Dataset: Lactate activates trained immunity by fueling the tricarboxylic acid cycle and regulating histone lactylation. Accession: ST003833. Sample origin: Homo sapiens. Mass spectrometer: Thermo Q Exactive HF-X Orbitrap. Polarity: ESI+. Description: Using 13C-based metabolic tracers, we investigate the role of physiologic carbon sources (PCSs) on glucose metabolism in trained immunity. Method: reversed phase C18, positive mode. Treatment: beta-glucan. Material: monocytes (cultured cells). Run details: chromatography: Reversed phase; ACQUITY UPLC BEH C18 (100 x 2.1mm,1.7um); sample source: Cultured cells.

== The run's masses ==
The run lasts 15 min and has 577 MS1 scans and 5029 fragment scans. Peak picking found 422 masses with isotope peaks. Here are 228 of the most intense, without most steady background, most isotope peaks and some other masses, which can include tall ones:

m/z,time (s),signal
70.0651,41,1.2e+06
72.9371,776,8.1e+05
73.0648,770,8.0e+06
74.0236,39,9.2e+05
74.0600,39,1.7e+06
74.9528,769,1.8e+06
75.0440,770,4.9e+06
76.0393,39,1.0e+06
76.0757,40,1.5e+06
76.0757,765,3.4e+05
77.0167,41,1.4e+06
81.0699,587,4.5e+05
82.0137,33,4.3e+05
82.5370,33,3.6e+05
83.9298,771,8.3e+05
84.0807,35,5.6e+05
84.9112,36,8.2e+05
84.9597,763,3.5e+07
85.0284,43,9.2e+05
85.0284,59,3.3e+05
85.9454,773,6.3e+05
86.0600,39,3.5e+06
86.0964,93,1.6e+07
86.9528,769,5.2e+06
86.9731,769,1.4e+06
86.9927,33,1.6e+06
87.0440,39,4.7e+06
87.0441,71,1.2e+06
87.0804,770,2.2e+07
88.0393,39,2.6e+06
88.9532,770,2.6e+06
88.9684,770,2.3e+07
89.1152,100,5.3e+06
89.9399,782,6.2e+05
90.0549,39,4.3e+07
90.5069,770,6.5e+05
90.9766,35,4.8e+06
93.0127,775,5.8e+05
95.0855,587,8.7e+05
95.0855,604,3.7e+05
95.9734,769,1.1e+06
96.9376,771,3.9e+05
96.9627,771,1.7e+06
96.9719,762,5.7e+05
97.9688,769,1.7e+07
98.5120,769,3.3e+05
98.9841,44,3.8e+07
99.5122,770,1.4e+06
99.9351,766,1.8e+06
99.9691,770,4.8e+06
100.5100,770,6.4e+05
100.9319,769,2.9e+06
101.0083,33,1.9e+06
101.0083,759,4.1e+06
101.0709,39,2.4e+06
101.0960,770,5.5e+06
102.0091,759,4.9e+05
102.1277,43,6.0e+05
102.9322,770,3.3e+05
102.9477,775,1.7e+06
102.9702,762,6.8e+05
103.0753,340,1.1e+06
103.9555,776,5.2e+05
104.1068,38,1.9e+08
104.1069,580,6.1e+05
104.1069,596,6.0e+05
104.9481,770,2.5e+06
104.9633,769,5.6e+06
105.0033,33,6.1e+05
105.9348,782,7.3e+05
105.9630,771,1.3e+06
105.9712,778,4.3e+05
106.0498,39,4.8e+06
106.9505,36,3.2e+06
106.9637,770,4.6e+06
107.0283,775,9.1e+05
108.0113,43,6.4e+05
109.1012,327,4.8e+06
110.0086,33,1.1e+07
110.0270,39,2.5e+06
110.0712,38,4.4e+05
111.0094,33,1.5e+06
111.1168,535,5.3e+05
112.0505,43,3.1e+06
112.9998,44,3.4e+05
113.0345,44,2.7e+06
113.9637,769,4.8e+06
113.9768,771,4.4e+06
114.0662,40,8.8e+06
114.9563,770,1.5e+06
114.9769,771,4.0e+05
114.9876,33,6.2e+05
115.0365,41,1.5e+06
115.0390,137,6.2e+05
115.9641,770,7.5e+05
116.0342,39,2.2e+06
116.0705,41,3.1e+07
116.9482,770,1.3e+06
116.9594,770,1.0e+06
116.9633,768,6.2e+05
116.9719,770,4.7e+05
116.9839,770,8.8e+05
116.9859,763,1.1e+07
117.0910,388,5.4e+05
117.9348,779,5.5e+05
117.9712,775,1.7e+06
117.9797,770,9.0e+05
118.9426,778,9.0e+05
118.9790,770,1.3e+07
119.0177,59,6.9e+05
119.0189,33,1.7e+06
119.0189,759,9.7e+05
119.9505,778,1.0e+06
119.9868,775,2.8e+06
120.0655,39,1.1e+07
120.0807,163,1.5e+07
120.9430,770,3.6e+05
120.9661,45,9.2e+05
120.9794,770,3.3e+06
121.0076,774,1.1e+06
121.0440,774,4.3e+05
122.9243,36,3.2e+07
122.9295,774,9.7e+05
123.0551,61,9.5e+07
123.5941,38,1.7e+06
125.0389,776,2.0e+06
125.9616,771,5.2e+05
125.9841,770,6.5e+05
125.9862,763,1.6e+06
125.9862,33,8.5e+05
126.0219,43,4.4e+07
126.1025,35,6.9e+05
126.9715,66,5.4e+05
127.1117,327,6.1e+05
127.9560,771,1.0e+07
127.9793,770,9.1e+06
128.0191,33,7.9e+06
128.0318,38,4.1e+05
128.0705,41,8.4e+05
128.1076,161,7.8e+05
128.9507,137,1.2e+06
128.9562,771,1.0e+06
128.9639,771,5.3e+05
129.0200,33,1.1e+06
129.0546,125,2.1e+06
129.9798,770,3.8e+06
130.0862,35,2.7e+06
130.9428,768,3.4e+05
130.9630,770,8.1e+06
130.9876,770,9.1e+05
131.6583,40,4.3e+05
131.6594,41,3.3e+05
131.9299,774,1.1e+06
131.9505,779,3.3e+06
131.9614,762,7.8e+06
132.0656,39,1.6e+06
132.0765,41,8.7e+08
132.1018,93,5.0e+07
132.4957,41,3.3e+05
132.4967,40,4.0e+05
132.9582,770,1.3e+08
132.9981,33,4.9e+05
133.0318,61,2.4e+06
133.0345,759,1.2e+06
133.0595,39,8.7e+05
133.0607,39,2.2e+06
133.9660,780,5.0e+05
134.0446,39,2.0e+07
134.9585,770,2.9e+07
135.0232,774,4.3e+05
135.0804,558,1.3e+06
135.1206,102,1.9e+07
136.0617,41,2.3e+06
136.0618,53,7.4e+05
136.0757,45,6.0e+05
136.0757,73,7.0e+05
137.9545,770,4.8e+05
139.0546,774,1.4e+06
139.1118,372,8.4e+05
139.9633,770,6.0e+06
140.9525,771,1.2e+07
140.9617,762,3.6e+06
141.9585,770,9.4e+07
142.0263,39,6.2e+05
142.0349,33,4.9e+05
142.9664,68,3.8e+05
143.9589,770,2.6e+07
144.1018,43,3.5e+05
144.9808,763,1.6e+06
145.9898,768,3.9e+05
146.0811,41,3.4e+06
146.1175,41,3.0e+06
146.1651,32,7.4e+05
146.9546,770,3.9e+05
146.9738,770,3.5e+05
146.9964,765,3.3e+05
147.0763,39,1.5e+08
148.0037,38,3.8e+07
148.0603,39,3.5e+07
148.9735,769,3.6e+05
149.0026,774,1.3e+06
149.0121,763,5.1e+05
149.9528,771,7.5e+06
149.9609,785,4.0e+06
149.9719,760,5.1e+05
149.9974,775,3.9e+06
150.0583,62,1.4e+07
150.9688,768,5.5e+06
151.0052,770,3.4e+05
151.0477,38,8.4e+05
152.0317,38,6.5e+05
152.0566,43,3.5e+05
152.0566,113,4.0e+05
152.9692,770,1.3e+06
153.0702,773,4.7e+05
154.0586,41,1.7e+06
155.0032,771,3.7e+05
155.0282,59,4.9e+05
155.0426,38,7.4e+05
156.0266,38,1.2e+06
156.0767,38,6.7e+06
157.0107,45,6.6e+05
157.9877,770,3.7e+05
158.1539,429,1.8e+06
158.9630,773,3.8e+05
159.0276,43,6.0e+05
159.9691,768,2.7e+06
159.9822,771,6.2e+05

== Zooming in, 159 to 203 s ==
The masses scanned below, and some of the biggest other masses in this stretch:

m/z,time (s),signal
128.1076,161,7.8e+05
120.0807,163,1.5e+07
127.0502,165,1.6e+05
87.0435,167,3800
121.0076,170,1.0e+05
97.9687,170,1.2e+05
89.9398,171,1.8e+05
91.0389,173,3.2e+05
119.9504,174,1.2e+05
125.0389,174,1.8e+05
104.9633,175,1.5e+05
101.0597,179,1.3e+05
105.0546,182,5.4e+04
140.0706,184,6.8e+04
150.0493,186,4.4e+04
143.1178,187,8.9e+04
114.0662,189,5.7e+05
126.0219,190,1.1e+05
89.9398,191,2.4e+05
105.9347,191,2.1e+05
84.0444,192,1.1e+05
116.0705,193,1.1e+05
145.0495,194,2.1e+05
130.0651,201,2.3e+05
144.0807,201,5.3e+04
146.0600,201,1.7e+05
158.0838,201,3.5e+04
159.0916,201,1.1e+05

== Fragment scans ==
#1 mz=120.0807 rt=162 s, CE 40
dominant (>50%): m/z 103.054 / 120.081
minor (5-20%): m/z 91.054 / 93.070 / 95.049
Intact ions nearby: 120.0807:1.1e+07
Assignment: The ion is C8H10N+. Estimated probability 1.00.
Peaks: 120.081 C8H10N+ precursor; 103.054 C8H7+ (NH3 lost); 93.070 C7H9+ (HCN lost); 91.054 C7H7+ (CH3N lost)

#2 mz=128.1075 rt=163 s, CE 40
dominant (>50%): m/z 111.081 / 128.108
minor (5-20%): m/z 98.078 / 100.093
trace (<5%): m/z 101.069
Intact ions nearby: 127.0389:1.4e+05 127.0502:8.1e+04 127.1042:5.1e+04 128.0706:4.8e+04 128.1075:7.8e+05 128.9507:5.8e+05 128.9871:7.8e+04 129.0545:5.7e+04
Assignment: Best ion formula, uncertain: C7H14NO+. Estimated probability 0.79.
Peaks: 128.108 C7H14NO+ precursor; 111.081 C7H11O+ (NH3 lost)

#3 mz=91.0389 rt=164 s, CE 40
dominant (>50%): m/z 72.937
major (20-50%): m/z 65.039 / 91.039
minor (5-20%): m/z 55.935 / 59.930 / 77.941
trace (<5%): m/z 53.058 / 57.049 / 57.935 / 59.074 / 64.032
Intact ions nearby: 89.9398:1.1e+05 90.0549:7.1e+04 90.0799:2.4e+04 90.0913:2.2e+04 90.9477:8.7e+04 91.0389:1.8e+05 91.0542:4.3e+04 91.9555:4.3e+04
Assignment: Likely formula C3H6O3 ([M+H]+, ion C3H7O3+).

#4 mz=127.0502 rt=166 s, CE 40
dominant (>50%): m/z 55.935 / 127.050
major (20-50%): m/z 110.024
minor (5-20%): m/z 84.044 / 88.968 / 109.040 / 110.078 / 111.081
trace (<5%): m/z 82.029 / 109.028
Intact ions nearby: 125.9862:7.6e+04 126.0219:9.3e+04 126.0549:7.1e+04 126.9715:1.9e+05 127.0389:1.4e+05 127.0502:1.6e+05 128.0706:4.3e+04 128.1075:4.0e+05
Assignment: Likely formula C5H6N2O2 ([M+H]+, ion C5H7N2O2+). The spectrum may be mixed.

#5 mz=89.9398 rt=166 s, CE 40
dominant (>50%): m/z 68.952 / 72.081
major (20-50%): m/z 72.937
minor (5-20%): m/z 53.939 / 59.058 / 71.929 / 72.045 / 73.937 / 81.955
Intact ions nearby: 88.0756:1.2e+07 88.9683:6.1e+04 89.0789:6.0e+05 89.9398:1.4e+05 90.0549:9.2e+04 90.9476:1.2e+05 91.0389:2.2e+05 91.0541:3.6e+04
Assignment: Reads as inorganic or metal-containing ion. Estimated probability 0.80. The spectrum may be mixed.

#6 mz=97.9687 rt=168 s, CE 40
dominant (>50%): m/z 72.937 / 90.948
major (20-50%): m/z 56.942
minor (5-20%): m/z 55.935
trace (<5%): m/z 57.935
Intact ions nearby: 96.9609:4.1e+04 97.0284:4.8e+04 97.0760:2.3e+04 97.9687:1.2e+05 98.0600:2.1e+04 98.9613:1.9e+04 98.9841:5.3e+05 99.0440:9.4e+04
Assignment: Reads as inorganic or metal-containing ion. Estimated probability 0.80.

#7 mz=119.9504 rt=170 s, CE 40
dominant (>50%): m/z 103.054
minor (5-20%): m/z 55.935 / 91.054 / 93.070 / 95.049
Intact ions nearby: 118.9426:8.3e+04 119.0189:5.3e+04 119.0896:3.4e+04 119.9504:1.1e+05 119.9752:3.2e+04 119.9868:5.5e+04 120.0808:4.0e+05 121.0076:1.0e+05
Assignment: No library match. No confident formula. The spectrum may be mixed.

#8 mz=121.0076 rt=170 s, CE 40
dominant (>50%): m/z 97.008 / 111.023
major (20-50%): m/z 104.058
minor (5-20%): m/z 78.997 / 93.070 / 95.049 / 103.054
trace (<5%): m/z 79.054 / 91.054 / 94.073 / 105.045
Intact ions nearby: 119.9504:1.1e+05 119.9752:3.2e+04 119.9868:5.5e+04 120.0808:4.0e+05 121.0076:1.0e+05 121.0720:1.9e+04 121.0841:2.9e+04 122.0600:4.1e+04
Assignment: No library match. No confident formula.

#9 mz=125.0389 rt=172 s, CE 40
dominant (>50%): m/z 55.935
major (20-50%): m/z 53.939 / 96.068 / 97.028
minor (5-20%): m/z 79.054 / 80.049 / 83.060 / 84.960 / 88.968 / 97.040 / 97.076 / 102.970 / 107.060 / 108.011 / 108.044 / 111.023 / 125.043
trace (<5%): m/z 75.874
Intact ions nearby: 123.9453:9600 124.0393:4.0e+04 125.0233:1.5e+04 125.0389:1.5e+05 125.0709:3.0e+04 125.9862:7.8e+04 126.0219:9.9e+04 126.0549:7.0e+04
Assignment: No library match. No confident formula. Neutral losses: NH3 to 108.011.

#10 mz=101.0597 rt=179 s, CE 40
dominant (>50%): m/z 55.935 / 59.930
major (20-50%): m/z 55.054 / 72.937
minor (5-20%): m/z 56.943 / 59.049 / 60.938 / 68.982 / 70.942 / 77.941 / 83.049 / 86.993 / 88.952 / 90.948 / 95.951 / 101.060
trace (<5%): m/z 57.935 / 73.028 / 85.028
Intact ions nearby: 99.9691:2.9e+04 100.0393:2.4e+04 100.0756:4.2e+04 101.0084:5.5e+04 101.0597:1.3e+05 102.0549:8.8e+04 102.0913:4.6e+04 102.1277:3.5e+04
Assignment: Best ion formula, uncertain: C5H9O2+. Some main peaks are unassigned, so the spectrum may be mixed.

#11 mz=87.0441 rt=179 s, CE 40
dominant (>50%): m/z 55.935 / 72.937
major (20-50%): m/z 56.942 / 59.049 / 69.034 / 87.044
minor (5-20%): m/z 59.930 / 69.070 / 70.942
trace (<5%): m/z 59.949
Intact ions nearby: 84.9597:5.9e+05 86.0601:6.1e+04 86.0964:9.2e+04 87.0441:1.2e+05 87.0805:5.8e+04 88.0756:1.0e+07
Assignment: Likely formula C4H6O2 ([M+H]+, ion C4H7O2+). Some main peaks are unassigned, so the spectrum may be mixed.

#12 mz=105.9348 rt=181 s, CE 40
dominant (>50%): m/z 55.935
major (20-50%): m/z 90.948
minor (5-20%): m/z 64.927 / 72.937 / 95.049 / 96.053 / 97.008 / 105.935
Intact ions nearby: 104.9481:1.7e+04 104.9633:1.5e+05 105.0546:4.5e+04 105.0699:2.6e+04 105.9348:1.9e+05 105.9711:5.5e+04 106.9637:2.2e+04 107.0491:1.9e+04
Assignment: Reads as inorganic or metal-containing ion. Estimated probability 0.80.

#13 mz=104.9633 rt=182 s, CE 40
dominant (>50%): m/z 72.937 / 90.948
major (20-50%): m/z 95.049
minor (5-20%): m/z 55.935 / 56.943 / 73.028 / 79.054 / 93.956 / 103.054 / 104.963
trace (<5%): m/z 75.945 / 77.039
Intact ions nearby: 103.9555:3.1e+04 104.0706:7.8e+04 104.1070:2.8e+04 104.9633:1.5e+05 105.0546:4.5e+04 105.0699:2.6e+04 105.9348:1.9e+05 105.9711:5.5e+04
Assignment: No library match. No confident formula. Neutral losses: CH4O to 72.937.

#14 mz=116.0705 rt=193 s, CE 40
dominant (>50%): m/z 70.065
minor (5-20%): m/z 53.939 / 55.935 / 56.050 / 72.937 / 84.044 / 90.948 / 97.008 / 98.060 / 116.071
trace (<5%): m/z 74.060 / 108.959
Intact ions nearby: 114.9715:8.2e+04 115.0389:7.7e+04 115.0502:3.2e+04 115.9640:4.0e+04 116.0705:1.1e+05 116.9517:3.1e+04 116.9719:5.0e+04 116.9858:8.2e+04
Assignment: Likely formula C5H9NO2 ([M+H]+, ion C5H10NO2+). Estimated probability 0.95. Class: Carboxylic acids and derivatives.
Candidates for C5H9NO2 [M+H]+, with the chance of each: Proline, O=C(O)C1CCCN1: 19%; Allylglycine, C=CCC(N)C(=O)O: 5%; not listed: 76%
Peaks: 116.071 C5H10NO2+ precursor; 98.060 C5H8NO+ (H2O lost); 84.044 C4H6NO+ (CH4O lost); 70.065 C4H8N+ (CH2O2 lost); 56.050 C3H6N+ (C2H4O2 lost)

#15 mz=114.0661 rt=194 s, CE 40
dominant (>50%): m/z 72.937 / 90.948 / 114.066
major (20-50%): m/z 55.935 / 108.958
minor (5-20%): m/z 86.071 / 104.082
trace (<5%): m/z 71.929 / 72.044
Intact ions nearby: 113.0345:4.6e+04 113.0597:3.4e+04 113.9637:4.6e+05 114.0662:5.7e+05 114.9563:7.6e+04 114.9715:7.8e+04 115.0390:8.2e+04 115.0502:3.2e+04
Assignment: Best ion formula, uncertain: C4H8N3O+. The call may need more than this one scan. Some main peaks are unassigned, so the spectrum may be mixed.

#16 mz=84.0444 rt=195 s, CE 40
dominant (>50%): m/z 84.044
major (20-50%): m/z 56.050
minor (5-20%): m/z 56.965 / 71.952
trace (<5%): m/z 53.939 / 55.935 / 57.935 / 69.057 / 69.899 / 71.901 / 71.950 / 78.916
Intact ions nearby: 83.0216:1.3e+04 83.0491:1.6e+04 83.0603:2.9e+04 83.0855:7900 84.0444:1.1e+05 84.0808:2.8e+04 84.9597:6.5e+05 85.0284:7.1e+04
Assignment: Likely formula C4H5NO ([M+H]+, ion C4H6NO+). Estimated probability 0.84.
Peaks: 84.044 C4H6NO+ precursor; 56.050 C3H6N+ (CO lost)

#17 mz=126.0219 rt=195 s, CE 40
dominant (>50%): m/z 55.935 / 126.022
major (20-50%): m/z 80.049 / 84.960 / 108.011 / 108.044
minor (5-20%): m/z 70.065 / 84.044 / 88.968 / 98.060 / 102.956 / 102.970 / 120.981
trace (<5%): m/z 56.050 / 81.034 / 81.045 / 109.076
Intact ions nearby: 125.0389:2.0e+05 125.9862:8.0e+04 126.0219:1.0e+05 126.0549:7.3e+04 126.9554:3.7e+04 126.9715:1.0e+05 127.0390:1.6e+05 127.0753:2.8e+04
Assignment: The ion is C2H8NO3S+. The spectrum may be mixed.

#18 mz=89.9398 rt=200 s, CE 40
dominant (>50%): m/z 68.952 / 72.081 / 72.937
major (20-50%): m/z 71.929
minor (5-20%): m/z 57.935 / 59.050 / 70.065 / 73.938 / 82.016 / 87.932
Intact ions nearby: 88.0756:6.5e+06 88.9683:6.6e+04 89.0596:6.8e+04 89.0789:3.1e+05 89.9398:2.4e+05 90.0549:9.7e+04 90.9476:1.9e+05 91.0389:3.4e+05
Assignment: Reads as inorganic or metal-containing ion. Estimated probability 0.80.

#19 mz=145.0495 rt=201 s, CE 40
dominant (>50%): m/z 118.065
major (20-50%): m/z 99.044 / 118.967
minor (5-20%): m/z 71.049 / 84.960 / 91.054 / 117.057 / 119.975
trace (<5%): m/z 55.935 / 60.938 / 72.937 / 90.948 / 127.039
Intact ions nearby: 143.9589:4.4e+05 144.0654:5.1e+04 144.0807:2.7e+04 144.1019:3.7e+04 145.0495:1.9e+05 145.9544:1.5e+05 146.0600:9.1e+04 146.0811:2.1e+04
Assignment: The ion is C6H9O4+. This scan alone may not settle the call. Some main peaks are unassigned, so the spectrum may be mixed.

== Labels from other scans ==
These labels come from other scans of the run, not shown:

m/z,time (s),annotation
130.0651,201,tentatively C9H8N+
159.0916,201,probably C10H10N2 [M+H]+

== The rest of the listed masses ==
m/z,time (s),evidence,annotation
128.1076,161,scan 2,tentatively C7H14NO+
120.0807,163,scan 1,C8H10N+
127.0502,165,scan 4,probably C5H6N2O2 [M+H]+ (the spectrum may be mixed)
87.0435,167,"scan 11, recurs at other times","probably C4H6O2 [M+H]+ (the spectrum may be mixed) (perhaps background, or a peak's tail)"
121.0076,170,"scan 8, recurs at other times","unassigned (perhaps background, or a peak's tail)"
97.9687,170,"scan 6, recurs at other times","probably an inorganic or metal-containing ion (perhaps background, or a peak's tail)"
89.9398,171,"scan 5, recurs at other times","probably an inorganic or metal-containing ion (perhaps background, or a peak's tail)"
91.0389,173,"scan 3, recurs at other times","probably C3H6O3 [M+H]+ (perhaps background, or a peak's tail)"
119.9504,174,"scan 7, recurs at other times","unassigned (perhaps background, or a peak's tail)"
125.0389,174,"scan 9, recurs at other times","unassigned (perhaps background, or a peak's tail)"
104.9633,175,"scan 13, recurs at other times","unassigned (perhaps background, or a peak's tail)"
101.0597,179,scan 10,tentatively C5H9O2+ (the spectrum may be mixed)
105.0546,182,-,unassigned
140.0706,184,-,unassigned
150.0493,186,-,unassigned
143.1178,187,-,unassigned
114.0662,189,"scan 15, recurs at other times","tentatively C4H8N3O+ (the spectrum may be mixed) (perhaps background, or a peak's tail)"
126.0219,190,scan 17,probably C2H8NO3S+ (the spectrum may be mixed)
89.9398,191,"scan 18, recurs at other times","probably an inorganic or metal-containing ion (perhaps background, or a peak's tail)"
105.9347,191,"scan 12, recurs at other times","probably an inorganic or metal-containing ion (perhaps background, or a peak's tail)"
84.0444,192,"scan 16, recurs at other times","probably C4H5NO [M+H]+ (perhaps background, or a peak's tail)"
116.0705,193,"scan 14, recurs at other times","probably C5H9NO2 [M+H]+ (perhaps background, or a peak's tail)"
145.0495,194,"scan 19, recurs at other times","probably C6H9O4+ (the spectrum may be mixed) (perhaps background, or a peak's tail)"
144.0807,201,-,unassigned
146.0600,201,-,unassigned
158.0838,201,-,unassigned